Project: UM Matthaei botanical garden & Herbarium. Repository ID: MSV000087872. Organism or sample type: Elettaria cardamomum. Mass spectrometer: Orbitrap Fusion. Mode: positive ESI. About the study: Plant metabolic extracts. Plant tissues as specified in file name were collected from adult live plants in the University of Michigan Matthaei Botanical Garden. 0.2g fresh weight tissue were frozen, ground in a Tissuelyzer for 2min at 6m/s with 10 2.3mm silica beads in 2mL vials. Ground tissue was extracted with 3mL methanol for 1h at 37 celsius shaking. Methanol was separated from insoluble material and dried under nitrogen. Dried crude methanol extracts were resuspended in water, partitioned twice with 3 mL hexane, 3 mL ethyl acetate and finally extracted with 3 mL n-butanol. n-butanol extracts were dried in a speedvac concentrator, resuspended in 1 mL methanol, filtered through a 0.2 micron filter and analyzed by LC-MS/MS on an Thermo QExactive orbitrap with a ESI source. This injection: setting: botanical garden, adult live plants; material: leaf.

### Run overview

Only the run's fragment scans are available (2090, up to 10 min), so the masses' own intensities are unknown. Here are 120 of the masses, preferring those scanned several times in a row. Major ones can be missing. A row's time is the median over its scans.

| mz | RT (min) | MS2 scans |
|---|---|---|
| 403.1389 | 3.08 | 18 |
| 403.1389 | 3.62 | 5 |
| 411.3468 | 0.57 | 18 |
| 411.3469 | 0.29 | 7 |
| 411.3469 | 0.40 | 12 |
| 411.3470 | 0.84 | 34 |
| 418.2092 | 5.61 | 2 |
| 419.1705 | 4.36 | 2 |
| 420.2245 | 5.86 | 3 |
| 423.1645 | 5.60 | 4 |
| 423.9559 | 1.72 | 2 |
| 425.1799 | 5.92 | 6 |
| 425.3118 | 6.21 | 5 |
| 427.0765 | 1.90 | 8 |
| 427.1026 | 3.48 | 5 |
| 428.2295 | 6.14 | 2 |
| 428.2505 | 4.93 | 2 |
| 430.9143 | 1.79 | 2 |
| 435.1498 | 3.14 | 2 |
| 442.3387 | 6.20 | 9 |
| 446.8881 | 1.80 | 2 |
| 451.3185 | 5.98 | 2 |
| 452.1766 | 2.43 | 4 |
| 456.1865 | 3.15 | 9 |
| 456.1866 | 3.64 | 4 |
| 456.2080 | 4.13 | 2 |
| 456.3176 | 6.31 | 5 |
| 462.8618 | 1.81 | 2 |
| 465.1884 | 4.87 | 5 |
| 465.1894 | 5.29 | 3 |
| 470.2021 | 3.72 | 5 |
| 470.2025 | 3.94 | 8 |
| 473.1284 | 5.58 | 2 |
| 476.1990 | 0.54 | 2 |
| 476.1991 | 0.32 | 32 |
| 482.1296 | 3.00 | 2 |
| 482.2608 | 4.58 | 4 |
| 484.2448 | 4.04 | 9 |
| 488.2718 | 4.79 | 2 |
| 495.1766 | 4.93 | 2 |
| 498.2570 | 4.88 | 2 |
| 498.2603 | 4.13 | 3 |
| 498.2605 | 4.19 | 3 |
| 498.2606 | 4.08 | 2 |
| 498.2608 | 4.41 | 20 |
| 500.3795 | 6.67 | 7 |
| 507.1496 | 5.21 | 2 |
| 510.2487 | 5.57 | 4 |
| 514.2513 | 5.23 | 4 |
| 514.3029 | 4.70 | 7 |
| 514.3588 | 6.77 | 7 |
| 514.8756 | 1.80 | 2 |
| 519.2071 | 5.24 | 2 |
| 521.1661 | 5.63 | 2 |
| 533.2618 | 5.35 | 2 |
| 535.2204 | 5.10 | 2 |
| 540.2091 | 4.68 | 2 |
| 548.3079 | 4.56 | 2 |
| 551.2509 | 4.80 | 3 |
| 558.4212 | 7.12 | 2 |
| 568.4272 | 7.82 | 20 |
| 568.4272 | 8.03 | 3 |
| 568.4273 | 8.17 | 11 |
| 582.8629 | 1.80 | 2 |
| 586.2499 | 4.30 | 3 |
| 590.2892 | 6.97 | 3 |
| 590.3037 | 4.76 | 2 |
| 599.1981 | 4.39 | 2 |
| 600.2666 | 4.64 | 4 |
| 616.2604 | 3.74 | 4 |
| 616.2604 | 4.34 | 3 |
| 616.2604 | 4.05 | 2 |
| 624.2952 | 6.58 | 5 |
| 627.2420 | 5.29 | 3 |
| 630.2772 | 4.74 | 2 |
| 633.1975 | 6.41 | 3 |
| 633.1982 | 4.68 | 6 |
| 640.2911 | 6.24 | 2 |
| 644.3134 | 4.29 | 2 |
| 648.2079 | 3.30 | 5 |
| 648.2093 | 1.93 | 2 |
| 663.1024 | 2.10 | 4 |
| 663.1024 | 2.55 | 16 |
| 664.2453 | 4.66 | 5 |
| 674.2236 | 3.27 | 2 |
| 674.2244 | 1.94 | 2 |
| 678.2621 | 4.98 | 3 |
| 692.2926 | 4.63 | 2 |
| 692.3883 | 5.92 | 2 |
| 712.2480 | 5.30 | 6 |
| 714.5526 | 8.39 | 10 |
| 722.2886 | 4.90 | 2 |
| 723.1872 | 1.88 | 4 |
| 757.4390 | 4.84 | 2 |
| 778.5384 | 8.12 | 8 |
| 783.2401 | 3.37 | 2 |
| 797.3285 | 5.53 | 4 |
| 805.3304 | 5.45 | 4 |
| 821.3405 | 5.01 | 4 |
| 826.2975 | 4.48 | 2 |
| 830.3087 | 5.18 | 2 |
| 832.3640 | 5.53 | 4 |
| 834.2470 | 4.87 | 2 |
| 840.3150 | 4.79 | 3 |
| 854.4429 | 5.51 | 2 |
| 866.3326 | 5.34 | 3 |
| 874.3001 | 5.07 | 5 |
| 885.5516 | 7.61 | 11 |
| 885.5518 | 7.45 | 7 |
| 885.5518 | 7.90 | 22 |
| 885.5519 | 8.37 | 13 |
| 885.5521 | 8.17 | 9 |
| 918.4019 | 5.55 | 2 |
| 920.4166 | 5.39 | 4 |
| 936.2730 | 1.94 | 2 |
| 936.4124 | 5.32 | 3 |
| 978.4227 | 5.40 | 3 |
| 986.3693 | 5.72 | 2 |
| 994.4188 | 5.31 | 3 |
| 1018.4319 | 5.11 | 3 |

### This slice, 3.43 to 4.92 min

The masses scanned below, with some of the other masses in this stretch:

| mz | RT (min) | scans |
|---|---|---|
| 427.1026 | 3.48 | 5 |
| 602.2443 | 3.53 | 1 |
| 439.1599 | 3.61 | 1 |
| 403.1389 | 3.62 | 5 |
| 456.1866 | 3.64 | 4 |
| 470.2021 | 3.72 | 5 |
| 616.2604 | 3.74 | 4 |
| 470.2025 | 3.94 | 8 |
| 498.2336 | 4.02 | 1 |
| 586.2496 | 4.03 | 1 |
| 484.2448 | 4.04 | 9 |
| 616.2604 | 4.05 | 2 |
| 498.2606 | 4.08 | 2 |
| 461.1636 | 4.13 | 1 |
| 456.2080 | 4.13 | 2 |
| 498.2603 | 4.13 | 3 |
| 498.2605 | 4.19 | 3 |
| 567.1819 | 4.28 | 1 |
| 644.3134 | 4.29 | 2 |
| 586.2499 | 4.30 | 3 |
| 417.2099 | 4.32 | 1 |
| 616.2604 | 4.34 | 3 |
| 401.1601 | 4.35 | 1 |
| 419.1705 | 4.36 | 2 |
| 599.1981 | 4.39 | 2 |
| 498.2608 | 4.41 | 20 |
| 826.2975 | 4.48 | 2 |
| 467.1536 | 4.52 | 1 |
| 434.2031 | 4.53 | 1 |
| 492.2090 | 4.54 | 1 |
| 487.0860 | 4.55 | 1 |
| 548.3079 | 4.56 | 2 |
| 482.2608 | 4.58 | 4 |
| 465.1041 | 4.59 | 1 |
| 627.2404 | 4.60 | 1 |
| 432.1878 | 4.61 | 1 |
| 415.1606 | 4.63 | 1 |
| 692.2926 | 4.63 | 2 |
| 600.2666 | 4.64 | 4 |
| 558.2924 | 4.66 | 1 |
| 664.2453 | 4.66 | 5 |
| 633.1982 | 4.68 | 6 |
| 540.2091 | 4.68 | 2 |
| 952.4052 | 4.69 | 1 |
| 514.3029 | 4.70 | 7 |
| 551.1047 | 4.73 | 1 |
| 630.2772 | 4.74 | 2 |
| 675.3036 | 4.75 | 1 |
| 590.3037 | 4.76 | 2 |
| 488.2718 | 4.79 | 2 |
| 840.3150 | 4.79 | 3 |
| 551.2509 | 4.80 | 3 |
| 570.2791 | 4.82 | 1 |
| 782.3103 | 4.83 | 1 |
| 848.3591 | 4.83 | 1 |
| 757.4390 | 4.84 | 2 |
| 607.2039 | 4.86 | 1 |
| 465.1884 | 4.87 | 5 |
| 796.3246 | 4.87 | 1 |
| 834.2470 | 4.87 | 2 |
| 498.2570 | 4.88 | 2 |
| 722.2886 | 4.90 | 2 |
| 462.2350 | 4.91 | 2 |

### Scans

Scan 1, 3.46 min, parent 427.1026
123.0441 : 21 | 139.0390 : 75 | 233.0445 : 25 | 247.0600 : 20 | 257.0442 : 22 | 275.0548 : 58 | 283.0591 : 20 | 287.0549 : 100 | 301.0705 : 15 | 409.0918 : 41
Ion C22H19O9+, likely [M+H]+ of C22H18O9; structure open.
Peak assignments:
409.0918 C22H17O8+ loss of H2O
301.0705 C16H13O6+
287.0549 C15H11O6+
283.0591 C16H11O5+
275.0548 C14H11O6+
257.0442 C14H9O5+
247.0600 C13H11O5+
233.0445 C12H9O5+
139.0390 C7H7O3+
123.0441 C7H7O2+

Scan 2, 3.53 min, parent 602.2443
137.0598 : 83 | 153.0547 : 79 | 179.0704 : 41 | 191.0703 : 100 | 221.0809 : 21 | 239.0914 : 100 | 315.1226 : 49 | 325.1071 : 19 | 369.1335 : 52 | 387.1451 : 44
Composition C27H40NO14+; not identified further.
Peak assignments:
325.1071 C19H17O5+
315.1226 C18H19O5+
239.0914 C12H15O5+
221.0809 C12H13O4+
191.0703 C11H11O3+
179.0704 C10H11O3+
153.0547 C8H9O3+
137.0598 C8H9O2+

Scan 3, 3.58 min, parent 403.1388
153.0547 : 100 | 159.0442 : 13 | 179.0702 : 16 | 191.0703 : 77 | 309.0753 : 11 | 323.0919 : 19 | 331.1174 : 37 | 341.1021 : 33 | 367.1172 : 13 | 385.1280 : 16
Composition C21H23O8+; not identified further.
Peak assignments:
385.1280 C21H21O7+ loss of H2O
367.1172 C21H19O6+ loss of 2 H2O
341.1021 C19H17O6+ loss of C2H6O2
331.1174 C18H19O6+ loss of C3H4O2
323.0919 C19H15O5+
309.0753 C18H13O5+
191.0703 C11H11O3+
179.0702 C10H11O3+
159.0442 C10H7O2+
153.0547 C8H9O3+

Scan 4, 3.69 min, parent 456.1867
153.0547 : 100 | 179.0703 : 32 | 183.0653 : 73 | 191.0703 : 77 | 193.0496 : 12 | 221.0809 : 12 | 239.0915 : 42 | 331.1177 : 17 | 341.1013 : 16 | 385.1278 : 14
Ion C21H30NO10+, likely [M+NH4]+ of C21H26O10; structure open.
Peak assignments:
385.1278 C21H21O7+
341.1013 C19H17O6+
331.1177 C18H19O6+
239.0915 C12H15O5+
221.0809 C12H13O4+
193.0496 C10H9O4+
191.0703 C11H11O3+
183.0653 C9H11O4+
179.0703 C10H11O3+
153.0547 C8H9O3+

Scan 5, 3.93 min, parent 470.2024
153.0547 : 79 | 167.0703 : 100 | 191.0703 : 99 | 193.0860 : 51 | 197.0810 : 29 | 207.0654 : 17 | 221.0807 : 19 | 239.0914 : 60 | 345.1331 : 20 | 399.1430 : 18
Ion C22H32NO10+, likely [M+NH4]+ of C22H28O10; structure open.
Peak assignments:
399.1430 C22H23O7+
345.1331 C19H21O6+
239.0914 C12H15O5+
221.0807 C12H13O4+
207.0654 C11H11O4+
197.0810 C10H13O4+
193.0860 C11H13O3+
191.0703 C11H11O3+
167.0703 C9H11O3+
153.0547 C8H9O3+

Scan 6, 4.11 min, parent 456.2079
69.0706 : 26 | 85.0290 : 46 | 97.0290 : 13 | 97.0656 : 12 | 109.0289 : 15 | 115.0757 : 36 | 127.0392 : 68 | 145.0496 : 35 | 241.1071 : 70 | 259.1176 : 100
Ion C18H34NO12+, likely [M+NH4]+ of C18H30O12; structure open.
Peak assignments:
259.1176 C12H19O6+
241.1071 C12H17O5+
145.0496 C6H9O4+
127.0392 C6H7O3+
115.0757 C6H11O2+
109.0289 C6H5O2+
97.0656 C6H9O+
97.0290 C5H5O2+
85.0290 C4H5O2+
69.0706 C5H9+

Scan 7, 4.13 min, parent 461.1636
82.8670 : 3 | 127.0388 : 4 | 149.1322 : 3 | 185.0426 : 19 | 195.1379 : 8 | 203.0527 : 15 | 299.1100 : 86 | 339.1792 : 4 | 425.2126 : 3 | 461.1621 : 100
Comes out with scan 6, and the two masses fit one molecule, C18H30O12, as [M+NH4]+ there and [M+Na]+ here. That would make the ion C18H30NaO12+.
Peak assignments:
461.1621 C18H30NaO12+ (precursor)
339.1792 C16H28NaO6+
299.1100 C12H20NaO7+
203.0527 C6H12NaO6+
195.1379 C12H19O2+
185.0426 C6H10NaO5+
127.0388 C6H7O3+

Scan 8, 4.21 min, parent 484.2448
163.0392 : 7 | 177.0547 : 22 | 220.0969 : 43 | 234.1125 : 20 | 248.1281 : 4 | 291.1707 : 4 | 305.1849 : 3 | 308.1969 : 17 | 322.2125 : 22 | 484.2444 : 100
Ion C26H34N3O6+, likely [M+H]+ of C26H33N3O6; structure open.
Possible structures for C26H33N3O6 [M+H]+ (probability):
Caffeoyl,feruloyl-spermidine, COc1cc(C=CC(=O)NCCCCNCCCNC(=O)C=Cc2ccc(O)c(O)c2)ccc1O, p=0.06
COc1cc(C=CC(=O)NCCCN(CCCCN)C(=O)C=Cc2ccc(O)c(O)c2)ccc1O (in silico), p=0.05
COc1cc(C=CC(=O)NCCCNCCCCNC(=O)C=Cc2ccc(O)c(O)c2)ccc1O (in silico), p=0.04
other, p=0.85
Peak assignments:
484.2444 C26H34N3O6+ (precursor)
322.2125 C17H28N3O3+
308.1969 C16H26N3O3+
305.1849 C17H25N2O3+
291.1707 C16H23N2O3+
248.1281 C14H18NO3+
234.1125 C13H16NO3+
220.0969 C12H14NO3+
177.0547 C10H9O3+
163.0392 C9H7O3+

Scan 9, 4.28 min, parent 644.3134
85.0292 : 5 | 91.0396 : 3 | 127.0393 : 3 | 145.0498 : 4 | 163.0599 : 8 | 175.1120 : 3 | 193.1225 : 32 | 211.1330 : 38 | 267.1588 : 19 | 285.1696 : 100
Ion C27H50NO16+, likely [M+NH4]+ of C27H46O16; structure open.
Peak assignments:
285.1696 C15H25O5+
267.1588 C15H23O4+
211.1330 C12H19O3+
193.1225 C12H17O2+
163.0599 C6H11O5+
145.0498 C6H9O4+
85.0292 C4H5O2+

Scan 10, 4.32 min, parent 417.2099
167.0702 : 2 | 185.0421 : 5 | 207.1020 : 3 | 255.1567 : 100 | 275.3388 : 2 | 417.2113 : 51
Ion formula probably C18H34NaO9+.
Peak assignments:
417.2113 C18H34NaO9+ (precursor)
255.1567 C12H24NaO4+
185.0421 C6H10NaO5+

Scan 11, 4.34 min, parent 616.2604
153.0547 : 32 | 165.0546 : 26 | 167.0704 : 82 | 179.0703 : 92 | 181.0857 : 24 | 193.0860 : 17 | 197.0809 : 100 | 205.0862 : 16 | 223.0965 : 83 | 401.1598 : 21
Ion C28H42NO14+, likely [M+NH4]+ of C28H38O14; structure open.
Peak assignments:
223.0965 C12H15O4+
205.0862 C12H13O3+
197.0809 C10H13O4+
193.0860 C11H13O3+
181.0857 C10H13O3+
179.0703 C10H11O3+
167.0704 C9H11O3+
165.0546 C9H9O3+
153.0547 C8H9O3+

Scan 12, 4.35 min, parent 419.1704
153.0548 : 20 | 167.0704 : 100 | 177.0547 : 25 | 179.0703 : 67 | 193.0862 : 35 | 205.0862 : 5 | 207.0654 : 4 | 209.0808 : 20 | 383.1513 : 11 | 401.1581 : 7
Composition C22H27O8+; not identified further.
Peak assignments:
401.1581 C22H25O7+ loss of H2O
383.1513 C22H23O6+ loss of 2 H2O
209.0808 C11H13O4+
205.0862 C12H13O3+
193.0862 C11H13O3+
179.0703 C10H11O3+
177.0547 C10H9O3+
167.0704 C9H11O3+
153.0548 C8H9O3+

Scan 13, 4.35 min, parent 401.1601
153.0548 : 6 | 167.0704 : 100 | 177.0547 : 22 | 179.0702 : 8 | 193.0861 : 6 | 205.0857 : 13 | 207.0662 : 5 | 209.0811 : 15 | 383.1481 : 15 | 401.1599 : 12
Ion formula probably C22H25O7+.
Peak assignments:
401.1599 C22H25O7+ (precursor)
383.1481 C22H23O6+ loss of H2O
209.0811 C11H13O4+
207.0662 C11H11O4+
205.0857 C12H13O3+
193.0861 C11H13O3+
179.0702 C10H11O3+
177.0547 C10H9O3+
167.0704 C9H11O3+
153.0548 C8H9O3+

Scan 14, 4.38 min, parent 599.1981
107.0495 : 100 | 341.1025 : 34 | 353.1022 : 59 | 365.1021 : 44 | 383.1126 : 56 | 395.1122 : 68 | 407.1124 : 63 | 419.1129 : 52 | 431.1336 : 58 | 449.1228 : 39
Likely Phloretin + C-Hex, C-Hex, O=C(CCc1ccc(O)cc1)c1c(O)c(C2OC(CO)C(O)C(O)C2O)c(O)c(C2OC(CO)C(O)C(O)C2O)c1O (C27H34O15, [M+H]+). Likely class: Linear 1,3-diarylpropanoids.
Possible structures for C27H34O15 [M+H]+ (probability):
Phloretin + C-Hex, C-Hex, O=C(CCc1ccc(O)cc1)c1c(O)c(C2OC(CO)C(O)C(O)C2O)c(O)c(C2OC(CO)C(O)C(O)C2O)c1O, p=0.75
O=C(CCc1cc(C2OC(CO)C(O)C(O)C2O)c(O)c(C2OC(CO)C(O)C(O)C2O)c1)c1c(O)cc(O)cc1O, p=0.04
other, p=0.21
Peak assignments:
449.1228 C25H21O8+
431.1336 C22H23O9+
419.1129 C24H19O7+
341.1025 C19H17O6+
107.0495 C7H7O+ hydroxybenzyl

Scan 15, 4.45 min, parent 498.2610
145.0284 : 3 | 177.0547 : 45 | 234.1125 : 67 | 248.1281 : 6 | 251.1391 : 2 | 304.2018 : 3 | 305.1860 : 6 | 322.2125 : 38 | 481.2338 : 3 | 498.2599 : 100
C27H35N3O6, seen as [M+H]+. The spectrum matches Di-feruloyl-spermidine, COc1cc(C=CC(=O)NCCCCNCCCNC(=O)C=Cc2ccc(O)c(OC)c2)ccc1O (MSI level 2). Belongs to Phenols.
Peak assignments:
498.2599 C27H36N3O6+ (precursor)
322.2125 C17H28N3O3+
305.1860 C17H25N2O3+
234.1125 C13H16NO3+ (*CCCNC(=O)C=Cc1ccc(O)c(OC)c1)
177.0547 C10H9O3+ feruloyl acylium
145.0284 C9H5O2+

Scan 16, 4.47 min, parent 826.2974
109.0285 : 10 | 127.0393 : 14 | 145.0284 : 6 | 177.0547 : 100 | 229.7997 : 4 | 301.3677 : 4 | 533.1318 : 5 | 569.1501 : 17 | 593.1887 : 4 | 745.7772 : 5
Ion formula probably C34H52NO22+.
Peak assignments:
177.0547 C10H9O3+
145.0284 C9H5O2+
127.0393 C6H7O3+
109.0285 C6H5O2+

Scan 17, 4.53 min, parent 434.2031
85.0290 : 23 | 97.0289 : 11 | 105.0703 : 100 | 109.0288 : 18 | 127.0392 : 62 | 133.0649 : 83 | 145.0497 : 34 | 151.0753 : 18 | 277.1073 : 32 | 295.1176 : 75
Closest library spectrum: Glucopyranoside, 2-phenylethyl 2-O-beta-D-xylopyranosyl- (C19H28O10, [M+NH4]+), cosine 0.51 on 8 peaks; too weak to name it. Fragments with one fitting formula: 127.0392 C6H7O3+, 109.0288 C6H5O2+, 105.0703 C8H9+, 97.0289 C5H5O2+, 85.0290 C4H5O2+.

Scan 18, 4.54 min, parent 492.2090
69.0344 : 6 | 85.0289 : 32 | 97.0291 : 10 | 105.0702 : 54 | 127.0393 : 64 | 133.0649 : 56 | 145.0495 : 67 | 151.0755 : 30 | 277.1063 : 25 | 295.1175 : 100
Level 3: related to the [M+NH4]+ ion of 6-O-(Phenylacetyl)-alpha-D-glucopyranosyl alpha-D-glucopyranoside, O=C(Cc1ccccc1)OCC1OC(OC2OC(CO)C(O)C(O)C2O)C(O)C(O)C1O, with +CH2 (+14.0157 Da). Likely C21H30O12, observed as [M+NH4]+. Reads as one more CH2 (methylated form or homolog). The link is tentative.
Peak assignments:
295.1175 C15H19O6+
151.0755 C9H11O2+
145.0495 C6H9O4+
127.0393 C6H7O3+
105.0702 C8H9+
97.0291 C5H5O2+
85.0289 C4H5O2+
69.0344 C4H5O+

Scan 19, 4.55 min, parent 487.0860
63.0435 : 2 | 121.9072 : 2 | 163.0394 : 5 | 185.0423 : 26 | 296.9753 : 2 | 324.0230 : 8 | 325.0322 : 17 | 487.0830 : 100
[M+Na]+ of C21H20O12: Hyperoside, O=c1c(OC2OC(CO)C(O)C(O)C2O)c(-c2ccc(O)c(O)c2)oc2cc(O)cc(O)c12, or an isomer much like it. Likely class: Flavonoids.
Possible structures for C21H20O12 [M+Na]+ (probability):
Hyperoside, O=c1c(OC2OC(CO)C(O)C(O)C2O)c(-c2ccc(O)c(O)c2)oc2cc(O)cc(O)c12, p=0.30
Isoquercitroside, O=c1c(OC2OC(C(O)CO)C(O)C2O)c(-c2ccc(O)c(O)c2)oc2cc(O)cc(O)c12, p=0.09
O=c1c(OC2OC(CO)C(O)C(O)C2O)c(-c2cc(O)cc(O)c2)oc2cc(O)cc(O)c12, p=0.03
other, p=0.58
Peak assignments:
487.0830 C21H20NaO12+ (precursor)
325.0322 C15H10NaO7+
324.0230 C15H9NaO7+•
185.0423 C6H10NaO5+
163.0394 C9H7O3+
63.0435 C2H7O2+

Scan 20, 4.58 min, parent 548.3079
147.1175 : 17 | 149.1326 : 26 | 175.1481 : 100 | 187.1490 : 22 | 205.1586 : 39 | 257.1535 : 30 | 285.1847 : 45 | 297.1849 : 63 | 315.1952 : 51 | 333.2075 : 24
Ion C26H46NO11+, likely [M+NH4]+ of C26H42O11; structure open.
Peak assignments:
297.1849 C20H25O2+
285.1847 C19H25O2+
257.1535 C17H21O2+
205.1586 C14H21O+
187.1490 C14H19+
175.1481 C13H19+
149.1326 C11H17+
147.1175 C11H15+

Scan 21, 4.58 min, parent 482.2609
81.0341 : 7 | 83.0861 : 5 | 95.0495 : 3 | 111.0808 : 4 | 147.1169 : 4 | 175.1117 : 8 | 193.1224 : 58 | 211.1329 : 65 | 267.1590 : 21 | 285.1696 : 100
Ion C21H40NO11+, likely [M+NH4]+ of C21H36O11; structure open.
Peak assignments:
285.1696 C15H25O5+
211.1329 C12H19O3+
193.1224 C12H17O2+
175.1117 C12H15O+
147.1169 C11H15+
83.0861 C6H11+
81.0341 C5H5O+

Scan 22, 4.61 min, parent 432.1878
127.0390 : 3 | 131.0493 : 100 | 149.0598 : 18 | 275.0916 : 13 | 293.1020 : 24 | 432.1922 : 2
Unknown.

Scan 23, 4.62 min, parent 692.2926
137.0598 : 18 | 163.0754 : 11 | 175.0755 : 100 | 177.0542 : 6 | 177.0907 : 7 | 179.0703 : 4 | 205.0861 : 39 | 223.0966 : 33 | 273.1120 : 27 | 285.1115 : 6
Ranked ion formulas (unconfirmed): C34H46NO14+ 0.32.

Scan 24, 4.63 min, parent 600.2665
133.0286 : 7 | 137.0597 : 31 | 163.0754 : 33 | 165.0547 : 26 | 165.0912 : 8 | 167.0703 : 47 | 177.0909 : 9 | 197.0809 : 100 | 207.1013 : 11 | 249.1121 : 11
Ion C28H42NO13+, likely [M+NH4]+ of C28H38O13; structure open.
Peak assignments:
249.1121 C14H17O4+
207.1013 C12H15O3+
197.0809 C10H13O4+
177.0909 C11H13O2+
167.0703 C9H11O3+
165.0912 C10H13O2+
165.0547 C9H9O3+
163.0754 C10H11O2+
137.0597 C8H9O2+
133.0286 C8H5O2+

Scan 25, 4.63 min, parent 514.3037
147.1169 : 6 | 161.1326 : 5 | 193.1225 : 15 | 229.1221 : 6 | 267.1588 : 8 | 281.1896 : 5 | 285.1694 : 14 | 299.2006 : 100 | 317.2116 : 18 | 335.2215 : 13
Ion C26H44NO9+, likely [M+NH4]+ of C26H40O9; structure open. Much of the strong signal is not assigned to this ion.

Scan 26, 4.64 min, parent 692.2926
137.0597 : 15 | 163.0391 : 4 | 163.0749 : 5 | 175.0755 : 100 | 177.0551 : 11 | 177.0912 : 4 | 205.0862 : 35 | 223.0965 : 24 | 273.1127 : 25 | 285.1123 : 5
Ranked ion formulas (unconfirmed): C34H46NO14+ 0.34.

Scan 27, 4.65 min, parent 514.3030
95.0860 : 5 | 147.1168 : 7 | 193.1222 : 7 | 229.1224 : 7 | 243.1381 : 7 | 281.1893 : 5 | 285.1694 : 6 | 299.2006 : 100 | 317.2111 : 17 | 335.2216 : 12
Ion C26H44NO9+, likely [M+NH4]+ of C26H40O9; structure open. Much of the strong signal is not assigned to this ion.

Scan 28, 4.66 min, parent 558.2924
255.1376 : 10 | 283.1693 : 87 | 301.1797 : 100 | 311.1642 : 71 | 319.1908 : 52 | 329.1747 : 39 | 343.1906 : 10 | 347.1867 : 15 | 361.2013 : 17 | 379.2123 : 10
Ion C27H44NO11+, likely [M+NH4]+ of C27H40O11; structure open.
Peak assignments:
379.2123 C21H31O6+
361.2013 C21H29O5+
347.1867 C20H27O5+
319.1908 C19H27O4+
301.1797 C19H25O3+
283.1693 C19H23O2+
255.1376 C17H19O2+

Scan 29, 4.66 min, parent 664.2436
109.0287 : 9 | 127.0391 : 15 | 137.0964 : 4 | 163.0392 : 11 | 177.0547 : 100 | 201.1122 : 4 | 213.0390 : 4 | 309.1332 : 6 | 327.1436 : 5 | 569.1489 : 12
Ion C28H42NO17+, likely [M+NH4]+ of C28H38O17; structure open.
Peak assignments:
569.1489 C25H29O15+
327.1436 C16H23O7+
309.1332 C16H21O6+
213.0390 C9H9O6+
201.1122 C10H17O4+
177.0547 C10H9O3+
163.0392 C9H7O3+
137.0964 C9H13O+
127.0391 C6H7O3+
109.0287 C6H5O2+

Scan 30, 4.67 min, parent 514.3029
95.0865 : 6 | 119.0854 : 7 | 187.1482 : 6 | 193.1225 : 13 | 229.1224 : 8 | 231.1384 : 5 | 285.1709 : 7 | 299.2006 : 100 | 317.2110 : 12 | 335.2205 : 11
Ion C26H44NO9+, likely [M+NH4]+ of C26H40O9; structure open. Much of the strong signal is not assigned to this ion.

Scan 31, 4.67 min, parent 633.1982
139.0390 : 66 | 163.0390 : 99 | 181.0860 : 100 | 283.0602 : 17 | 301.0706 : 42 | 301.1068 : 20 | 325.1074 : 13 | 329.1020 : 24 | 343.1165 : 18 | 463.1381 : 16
Ion C34H33O12+, likely [M+H]+ of C34H32O12; structure open.
Peak assignments:
463.1381 C26H23O8+
343.1165 C19H19O6+
329.1020 C18H17O6+
325.1074 C19H17O5+
301.1068 C17H17O5+
301.0706 C16H13O6+
283.0602 C16H11O5+
181.0860 C10H13O3+
163.0390 C9H7O3+
139.0390 C7H7O3+

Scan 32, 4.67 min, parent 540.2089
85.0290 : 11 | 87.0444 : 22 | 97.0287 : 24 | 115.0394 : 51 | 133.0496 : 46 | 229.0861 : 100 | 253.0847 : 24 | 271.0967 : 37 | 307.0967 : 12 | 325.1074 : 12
Ion C25H34NO12+, likely [M+NH4]+ of C25H30O12; structure open. Likely class: Stilbenes.
Peak assignments:
271.0967 C16H15O4+
229.0861 C14H13O3+
133.0496 C5H9O4+
115.0394 C5H7O3+
97.0287 C5H5O2+
87.0444 C4H7O2+
85.0290 C4H5O2+

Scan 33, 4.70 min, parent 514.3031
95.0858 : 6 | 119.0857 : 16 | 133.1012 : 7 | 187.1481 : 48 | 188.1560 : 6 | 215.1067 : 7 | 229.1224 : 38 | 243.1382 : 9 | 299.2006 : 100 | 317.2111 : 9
Ion C26H44NO9+, likely [M+NH4]+ of C26H40O9; structure open.
Peak assignments:
317.2111 C20H29O3+
243.1382 C16H19O2+
229.1224 C15H17O2+
215.1067 C14H15O2+
187.1481 C14H19+
133.1012 C10H13+
119.0857 C9H11+
95.0858 C7H11+

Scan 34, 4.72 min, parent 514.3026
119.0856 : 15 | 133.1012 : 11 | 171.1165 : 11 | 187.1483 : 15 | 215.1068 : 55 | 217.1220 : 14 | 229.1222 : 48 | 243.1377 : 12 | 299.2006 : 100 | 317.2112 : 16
Ion C26H44NO9+, likely [M+NH4]+ of C26H40O9; structure open.
Peak assignments:
317.2112 C20H29O3+
243.1377 C16H19O2+
229.1222 C15H17O2+
217.1220 C14H17O2+
215.1068 C14H15O2+
187.1483 C14H19+
171.1165 C13H15+
133.1012 C10H13+
119.0856 C9H11+

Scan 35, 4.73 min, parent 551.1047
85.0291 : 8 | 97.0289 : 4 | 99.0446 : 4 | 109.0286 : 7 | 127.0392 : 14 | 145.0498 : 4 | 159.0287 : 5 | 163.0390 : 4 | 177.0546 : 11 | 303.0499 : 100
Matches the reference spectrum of Quercetin 3-O-malonylglucoside. Formula C24H22O15, ion [M+H]+, structure c1c(-c2oc3cc(O)cc(O)c3c(=O)c2OC2OC(COC(=O)CC(=O)O)C(O)C(O)C2O)ccc(O)c1O. Isomers are not excluded. Belongs to Flavonoids.
Peak assignments:
303.0499 C15H11O7+
159.0287 C6H7O5+
145.0498 C6H9O4+
127.0392 C6H7O3+
109.0286 C6H5O2+
99.0446 C5H7O2+
97.0289 C5H5O2+
85.0291 C4H5O2+

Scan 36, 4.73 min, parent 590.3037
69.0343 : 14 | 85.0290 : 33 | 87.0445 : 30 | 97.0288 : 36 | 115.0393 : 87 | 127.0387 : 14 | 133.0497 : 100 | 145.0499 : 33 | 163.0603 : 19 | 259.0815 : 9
Ion C24H48NO15+, likely [M+NH4]+ of C24H44O15; structure open. Likely class: Fatty Acyls.
Peak assignments:
259.0815 C11H15O7+
163.0603 C6H11O5+
145.0499 C6H9O4+
133.0497 C5H9O4+
127.0387 C6H7O3+
115.0393 C5H7O3+
97.0288 C5H5O2+
87.0445 C4H7O2+
85.0290 C4H5O2+
69.0343 C4H5O+

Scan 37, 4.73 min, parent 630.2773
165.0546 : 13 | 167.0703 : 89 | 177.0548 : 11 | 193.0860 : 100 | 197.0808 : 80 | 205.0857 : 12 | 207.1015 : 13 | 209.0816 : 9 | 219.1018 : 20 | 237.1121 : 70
Ion C29H44NO14+, likely [M+NH4]+ of C29H40O14; structure open.
Peak assignments:
237.1121 C13H17O4+
219.1018 C13H15O3+
209.0816 C11H13O4+
207.1015 C12H15O3+
205.0857 C12H13O3+
197.0808 C10H13O4+
193.0860 C11H13O3+
177.0548 C10H9O3+
167.0703 C9H11O3+
165.0546 C9H9O3+

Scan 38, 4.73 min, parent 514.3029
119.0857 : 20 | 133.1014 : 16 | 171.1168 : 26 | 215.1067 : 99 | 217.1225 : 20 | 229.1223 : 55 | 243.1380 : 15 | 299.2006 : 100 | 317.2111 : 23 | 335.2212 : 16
Ion C26H44NO9+, likely [M+NH4]+ of C26H40O9; structure open.
Peak assignments:
335.2212 C20H31O4+
317.2111 C20H29O3+
243.1380 C16H19O2+
229.1223 C15H17O2+
217.1225 C14H17O2+
215.1067 C14H15O2+
171.1168 C13H15+
133.1014 C10H13+
119.0857 C9H11+

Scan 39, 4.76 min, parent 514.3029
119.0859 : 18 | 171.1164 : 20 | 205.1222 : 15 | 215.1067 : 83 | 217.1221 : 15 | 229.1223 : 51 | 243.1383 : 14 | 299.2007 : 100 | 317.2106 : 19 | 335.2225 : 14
Ion C26H44NO9+, likely [M+NH4]+ of C26H40O9; structure open.
Peak assignments:
335.2225 C20H31O4+
317.2106 C20H29O3+
243.1383 C16H19O2+
229.1223 C15H17O2+
217.1221 C14H17O2+
215.1067 C14H15O2+
205.1222 C13H17O2+
171.1164 C13H15+
119.0859 C9H11+

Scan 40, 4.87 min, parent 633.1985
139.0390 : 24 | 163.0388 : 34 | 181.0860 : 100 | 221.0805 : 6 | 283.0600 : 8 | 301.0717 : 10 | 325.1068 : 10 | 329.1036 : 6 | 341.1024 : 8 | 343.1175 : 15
Ion C34H33O12+, likely [M+H]+ of C34H32O12; structure open.
Peak assignments:
343.1175 C19H19O6+
341.1024 C19H17O6+
329.1036 C18H17O6+
325.1068 C19H17O5+
301.0717 C16H13O6+
283.0600 C16H11O5+
221.0805 C12H13O4+
181.0860 C10H13O3+
163.0388 C9H7O3+
139.0390 C7H7O3+

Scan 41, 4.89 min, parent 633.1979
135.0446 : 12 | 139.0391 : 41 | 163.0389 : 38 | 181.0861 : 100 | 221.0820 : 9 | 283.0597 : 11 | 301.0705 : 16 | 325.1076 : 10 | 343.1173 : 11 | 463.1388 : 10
Ion C34H33O12+, likely [M+H]+ of C34H32O12; structure open.
Peak assignments:
463.1388 C26H23O8+
343.1173 C19H19O6+
325.1076 C19H17O5+
301.0705 C16H13O6+
283.0597 C16H11O5+
221.0820 C12H13O4+
181.0861 C10H13O3+
163.0389 C9H7O3+
139.0391 C7H7O3+
135.0446 C8H7O2+

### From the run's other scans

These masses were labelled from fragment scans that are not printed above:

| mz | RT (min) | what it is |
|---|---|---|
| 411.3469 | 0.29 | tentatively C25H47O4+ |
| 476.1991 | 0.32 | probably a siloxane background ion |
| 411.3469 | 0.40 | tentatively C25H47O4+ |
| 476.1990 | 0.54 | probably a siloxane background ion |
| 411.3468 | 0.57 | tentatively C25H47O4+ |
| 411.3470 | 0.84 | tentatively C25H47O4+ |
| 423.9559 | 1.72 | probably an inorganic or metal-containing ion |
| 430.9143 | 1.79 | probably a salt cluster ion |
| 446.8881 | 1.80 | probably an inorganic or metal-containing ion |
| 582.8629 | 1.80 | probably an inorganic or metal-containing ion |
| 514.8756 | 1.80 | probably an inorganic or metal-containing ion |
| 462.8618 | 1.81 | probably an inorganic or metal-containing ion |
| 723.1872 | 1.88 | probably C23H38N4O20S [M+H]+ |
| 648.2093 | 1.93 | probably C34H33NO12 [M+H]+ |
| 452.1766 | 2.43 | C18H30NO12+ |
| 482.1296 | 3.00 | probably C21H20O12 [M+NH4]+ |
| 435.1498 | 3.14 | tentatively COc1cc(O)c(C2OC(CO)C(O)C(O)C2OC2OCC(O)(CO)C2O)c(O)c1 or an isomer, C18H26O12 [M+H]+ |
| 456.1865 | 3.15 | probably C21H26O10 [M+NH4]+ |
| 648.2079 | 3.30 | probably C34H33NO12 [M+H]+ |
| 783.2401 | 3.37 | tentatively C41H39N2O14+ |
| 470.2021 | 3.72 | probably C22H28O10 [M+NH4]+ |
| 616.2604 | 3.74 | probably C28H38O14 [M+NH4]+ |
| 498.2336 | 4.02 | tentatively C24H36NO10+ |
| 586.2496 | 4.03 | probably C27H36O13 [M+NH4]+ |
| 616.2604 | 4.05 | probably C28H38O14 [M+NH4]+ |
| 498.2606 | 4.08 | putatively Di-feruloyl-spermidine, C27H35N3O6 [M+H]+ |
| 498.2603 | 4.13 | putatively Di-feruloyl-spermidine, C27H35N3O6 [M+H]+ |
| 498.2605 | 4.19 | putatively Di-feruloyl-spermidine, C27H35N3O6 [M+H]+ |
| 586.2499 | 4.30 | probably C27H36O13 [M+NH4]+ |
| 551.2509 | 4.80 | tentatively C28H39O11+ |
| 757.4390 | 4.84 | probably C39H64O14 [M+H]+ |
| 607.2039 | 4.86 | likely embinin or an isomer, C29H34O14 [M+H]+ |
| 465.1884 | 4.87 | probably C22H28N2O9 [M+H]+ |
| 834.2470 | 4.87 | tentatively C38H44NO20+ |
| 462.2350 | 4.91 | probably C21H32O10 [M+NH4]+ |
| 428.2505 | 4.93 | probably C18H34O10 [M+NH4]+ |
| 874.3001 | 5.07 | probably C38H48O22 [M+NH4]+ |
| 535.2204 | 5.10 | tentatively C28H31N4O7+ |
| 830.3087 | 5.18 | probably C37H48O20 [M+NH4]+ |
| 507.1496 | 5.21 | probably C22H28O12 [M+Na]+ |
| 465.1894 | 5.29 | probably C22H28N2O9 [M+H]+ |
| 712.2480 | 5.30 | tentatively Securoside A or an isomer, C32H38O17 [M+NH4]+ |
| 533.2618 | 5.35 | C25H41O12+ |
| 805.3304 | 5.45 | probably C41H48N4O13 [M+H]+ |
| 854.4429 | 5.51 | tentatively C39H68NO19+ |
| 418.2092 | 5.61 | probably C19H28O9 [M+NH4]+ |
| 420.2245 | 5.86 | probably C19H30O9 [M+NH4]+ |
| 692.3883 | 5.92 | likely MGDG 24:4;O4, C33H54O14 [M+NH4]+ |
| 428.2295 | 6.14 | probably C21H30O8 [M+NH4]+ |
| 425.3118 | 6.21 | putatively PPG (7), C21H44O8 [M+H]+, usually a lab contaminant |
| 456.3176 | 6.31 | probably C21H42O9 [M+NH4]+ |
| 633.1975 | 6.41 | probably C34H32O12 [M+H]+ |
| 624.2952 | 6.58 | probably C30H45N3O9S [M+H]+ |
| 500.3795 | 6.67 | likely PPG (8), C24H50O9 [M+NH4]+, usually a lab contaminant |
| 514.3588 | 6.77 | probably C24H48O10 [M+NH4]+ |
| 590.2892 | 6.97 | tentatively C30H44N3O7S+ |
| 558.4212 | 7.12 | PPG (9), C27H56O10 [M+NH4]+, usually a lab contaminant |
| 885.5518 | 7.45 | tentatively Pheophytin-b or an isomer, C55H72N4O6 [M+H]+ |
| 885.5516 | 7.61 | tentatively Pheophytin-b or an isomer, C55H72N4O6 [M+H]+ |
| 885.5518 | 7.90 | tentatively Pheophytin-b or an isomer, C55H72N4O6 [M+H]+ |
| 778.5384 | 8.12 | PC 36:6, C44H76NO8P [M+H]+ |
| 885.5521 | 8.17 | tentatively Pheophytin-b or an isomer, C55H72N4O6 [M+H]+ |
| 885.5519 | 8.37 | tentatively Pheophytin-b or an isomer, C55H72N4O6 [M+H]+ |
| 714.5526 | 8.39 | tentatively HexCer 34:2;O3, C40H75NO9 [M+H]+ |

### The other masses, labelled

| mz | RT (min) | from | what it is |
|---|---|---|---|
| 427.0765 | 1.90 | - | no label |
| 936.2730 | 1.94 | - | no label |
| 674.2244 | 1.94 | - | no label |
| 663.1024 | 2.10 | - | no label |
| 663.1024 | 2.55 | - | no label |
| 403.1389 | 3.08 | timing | probably [M+H-2H2O]+ of the molecule that gives 456.1865 (C21H26O10) |
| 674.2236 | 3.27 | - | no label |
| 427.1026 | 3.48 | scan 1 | probably C22H18O9 [M+H]+ |
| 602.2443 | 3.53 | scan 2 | C27H40NO14+ |
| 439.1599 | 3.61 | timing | probably [M+H]+ of the molecule that gives 456.1866 (C21H26O10) |
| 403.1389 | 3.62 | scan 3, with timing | probably [M+H-2H2O]+ of the molecule that gives 456.1866 (C21H26O10) |
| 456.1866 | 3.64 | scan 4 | probably C21H26O10 [M+NH4]+ |
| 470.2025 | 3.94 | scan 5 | probably C22H28O10 [M+NH4]+ |
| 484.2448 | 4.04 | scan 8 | probably C26H33N3O6 [M+H]+ |
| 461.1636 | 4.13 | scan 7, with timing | probably [M+Na]+ of the molecule that gives 456.2080 (C18H30O12) |
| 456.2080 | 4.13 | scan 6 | probably C18H30O12 [M+NH4]+ |
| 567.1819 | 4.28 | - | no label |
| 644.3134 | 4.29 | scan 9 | probably C27H46O16 [M+NH4]+ |
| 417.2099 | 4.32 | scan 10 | tentatively C18H34NaO9+ |
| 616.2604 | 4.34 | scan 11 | probably C28H38O14 [M+NH4]+ |
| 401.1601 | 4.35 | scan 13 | tentatively C22H25O7+ |
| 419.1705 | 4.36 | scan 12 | C22H27O8+ |
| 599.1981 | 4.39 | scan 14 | likely Phloretin + C-Hex, C-Hex, C27H34O15 [M+H]+ |
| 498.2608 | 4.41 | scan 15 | putatively Di-feruloyl-spermidine, C27H35N3O6 [M+H]+ |
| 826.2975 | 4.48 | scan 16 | tentatively C34H52NO22+ |
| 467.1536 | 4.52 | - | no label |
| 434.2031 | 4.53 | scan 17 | no label |
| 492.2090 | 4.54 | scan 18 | probably C21H30O12 [M+NH4]+ |
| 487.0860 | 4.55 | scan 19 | Hyperoside or an isomer, C21H20O12 [M+Na]+ |
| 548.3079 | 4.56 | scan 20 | probably C26H42O11 [M+NH4]+ |
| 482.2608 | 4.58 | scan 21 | probably C21H36O11 [M+NH4]+ |
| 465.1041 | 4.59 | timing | probably [M+H]+ of the molecule that gives 487.0860 (Hyperoside or an isomer) |
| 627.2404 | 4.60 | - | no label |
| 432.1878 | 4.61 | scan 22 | no label |
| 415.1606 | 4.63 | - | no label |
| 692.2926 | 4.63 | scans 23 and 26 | no label |
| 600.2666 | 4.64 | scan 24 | probably C28H38O13 [M+NH4]+ |
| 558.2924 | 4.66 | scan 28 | probably C27H40O11 [M+NH4]+ |
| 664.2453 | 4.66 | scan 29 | probably C28H38O17 [M+NH4]+ |
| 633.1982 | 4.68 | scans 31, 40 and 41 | probably C34H32O12 [M+H]+ |
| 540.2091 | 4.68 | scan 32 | probably C25H30O12 [M+NH4]+ |
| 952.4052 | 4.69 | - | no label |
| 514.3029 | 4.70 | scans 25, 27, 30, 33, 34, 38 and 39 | probably C26H40O9 [M+NH4]+ (the spectrum may be mixed) |
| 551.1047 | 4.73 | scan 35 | putatively Quercetin 3-O-malonylglucoside or an isomer, C24H22O15 [M+H]+ |
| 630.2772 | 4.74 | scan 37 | probably C29H40O14 [M+NH4]+ |
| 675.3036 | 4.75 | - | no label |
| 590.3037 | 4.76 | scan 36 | probably C24H44O15 [M+NH4]+ |
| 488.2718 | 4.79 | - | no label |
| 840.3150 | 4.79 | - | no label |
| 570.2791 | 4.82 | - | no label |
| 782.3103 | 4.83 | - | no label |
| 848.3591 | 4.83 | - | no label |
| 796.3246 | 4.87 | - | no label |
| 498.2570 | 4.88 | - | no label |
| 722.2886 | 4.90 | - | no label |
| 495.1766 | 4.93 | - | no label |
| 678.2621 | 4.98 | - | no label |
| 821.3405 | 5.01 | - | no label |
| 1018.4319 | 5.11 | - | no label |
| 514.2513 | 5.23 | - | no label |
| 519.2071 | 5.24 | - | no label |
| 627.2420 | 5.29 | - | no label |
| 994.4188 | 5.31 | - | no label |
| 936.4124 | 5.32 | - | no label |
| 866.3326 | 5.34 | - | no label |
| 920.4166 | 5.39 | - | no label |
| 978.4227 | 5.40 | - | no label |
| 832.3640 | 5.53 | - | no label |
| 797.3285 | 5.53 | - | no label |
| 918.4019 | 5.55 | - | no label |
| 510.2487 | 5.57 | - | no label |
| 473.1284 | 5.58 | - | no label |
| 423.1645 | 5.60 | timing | probably [M+Na]+ of the molecule that gives 418.2092 (C19H28O9) |
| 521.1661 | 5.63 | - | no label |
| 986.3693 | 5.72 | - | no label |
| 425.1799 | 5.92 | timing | probably [M+Na]+ of the molecule that gives 420.2245 (C19H30O9) |
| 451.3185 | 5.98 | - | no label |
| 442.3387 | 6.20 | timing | probably [M+NH4]+ of the molecule that gives 425.3118 (putatively PPG (7)), usually a lab contaminant |
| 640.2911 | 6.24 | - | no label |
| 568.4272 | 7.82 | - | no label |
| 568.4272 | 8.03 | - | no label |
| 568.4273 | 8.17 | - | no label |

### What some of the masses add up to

- At 3.15 min, 2 masses probably come from one molecule, C21H26O10: 456.1865 [M+NH4]+ and 403.1389 [M+H-2H2O]+.
- At 3.64 min, 3 masses probably come from one molecule, C21H26O10: 456.1866 [M+NH4]+, 439.1599 [M+H]+ and 403.1389 [M+H-2H2O]+.
- At 4.13 min, 2 masses probably come from one molecule, C18H30O12: 456.2080 [M+NH4]+ and 461.1636 [M+Na]+.
- At 4.55 min, 2 masses probably come from one molecule, Hyperoside or an isomer (C21H20O12): 487.0860 [M+Na]+ and 465.1041 [M+H]+.
- At 5.61 min, 2 masses probably come from one molecule, C19H28O9: 418.2092 [M+NH4]+ and 423.1645 [M+Na]+.
- At 5.86 min, 2 masses probably come from one molecule, C19H30O9: 420.2245 [M+NH4]+ and 425.1799 [M+Na]+.
- At 6.21 min, 2 masses probably come from one molecule, putatively PPG (7) (C21H44O8), usually a lab contaminant: 425.3118 [M+H]+ and 442.3387 [M+NH4]+.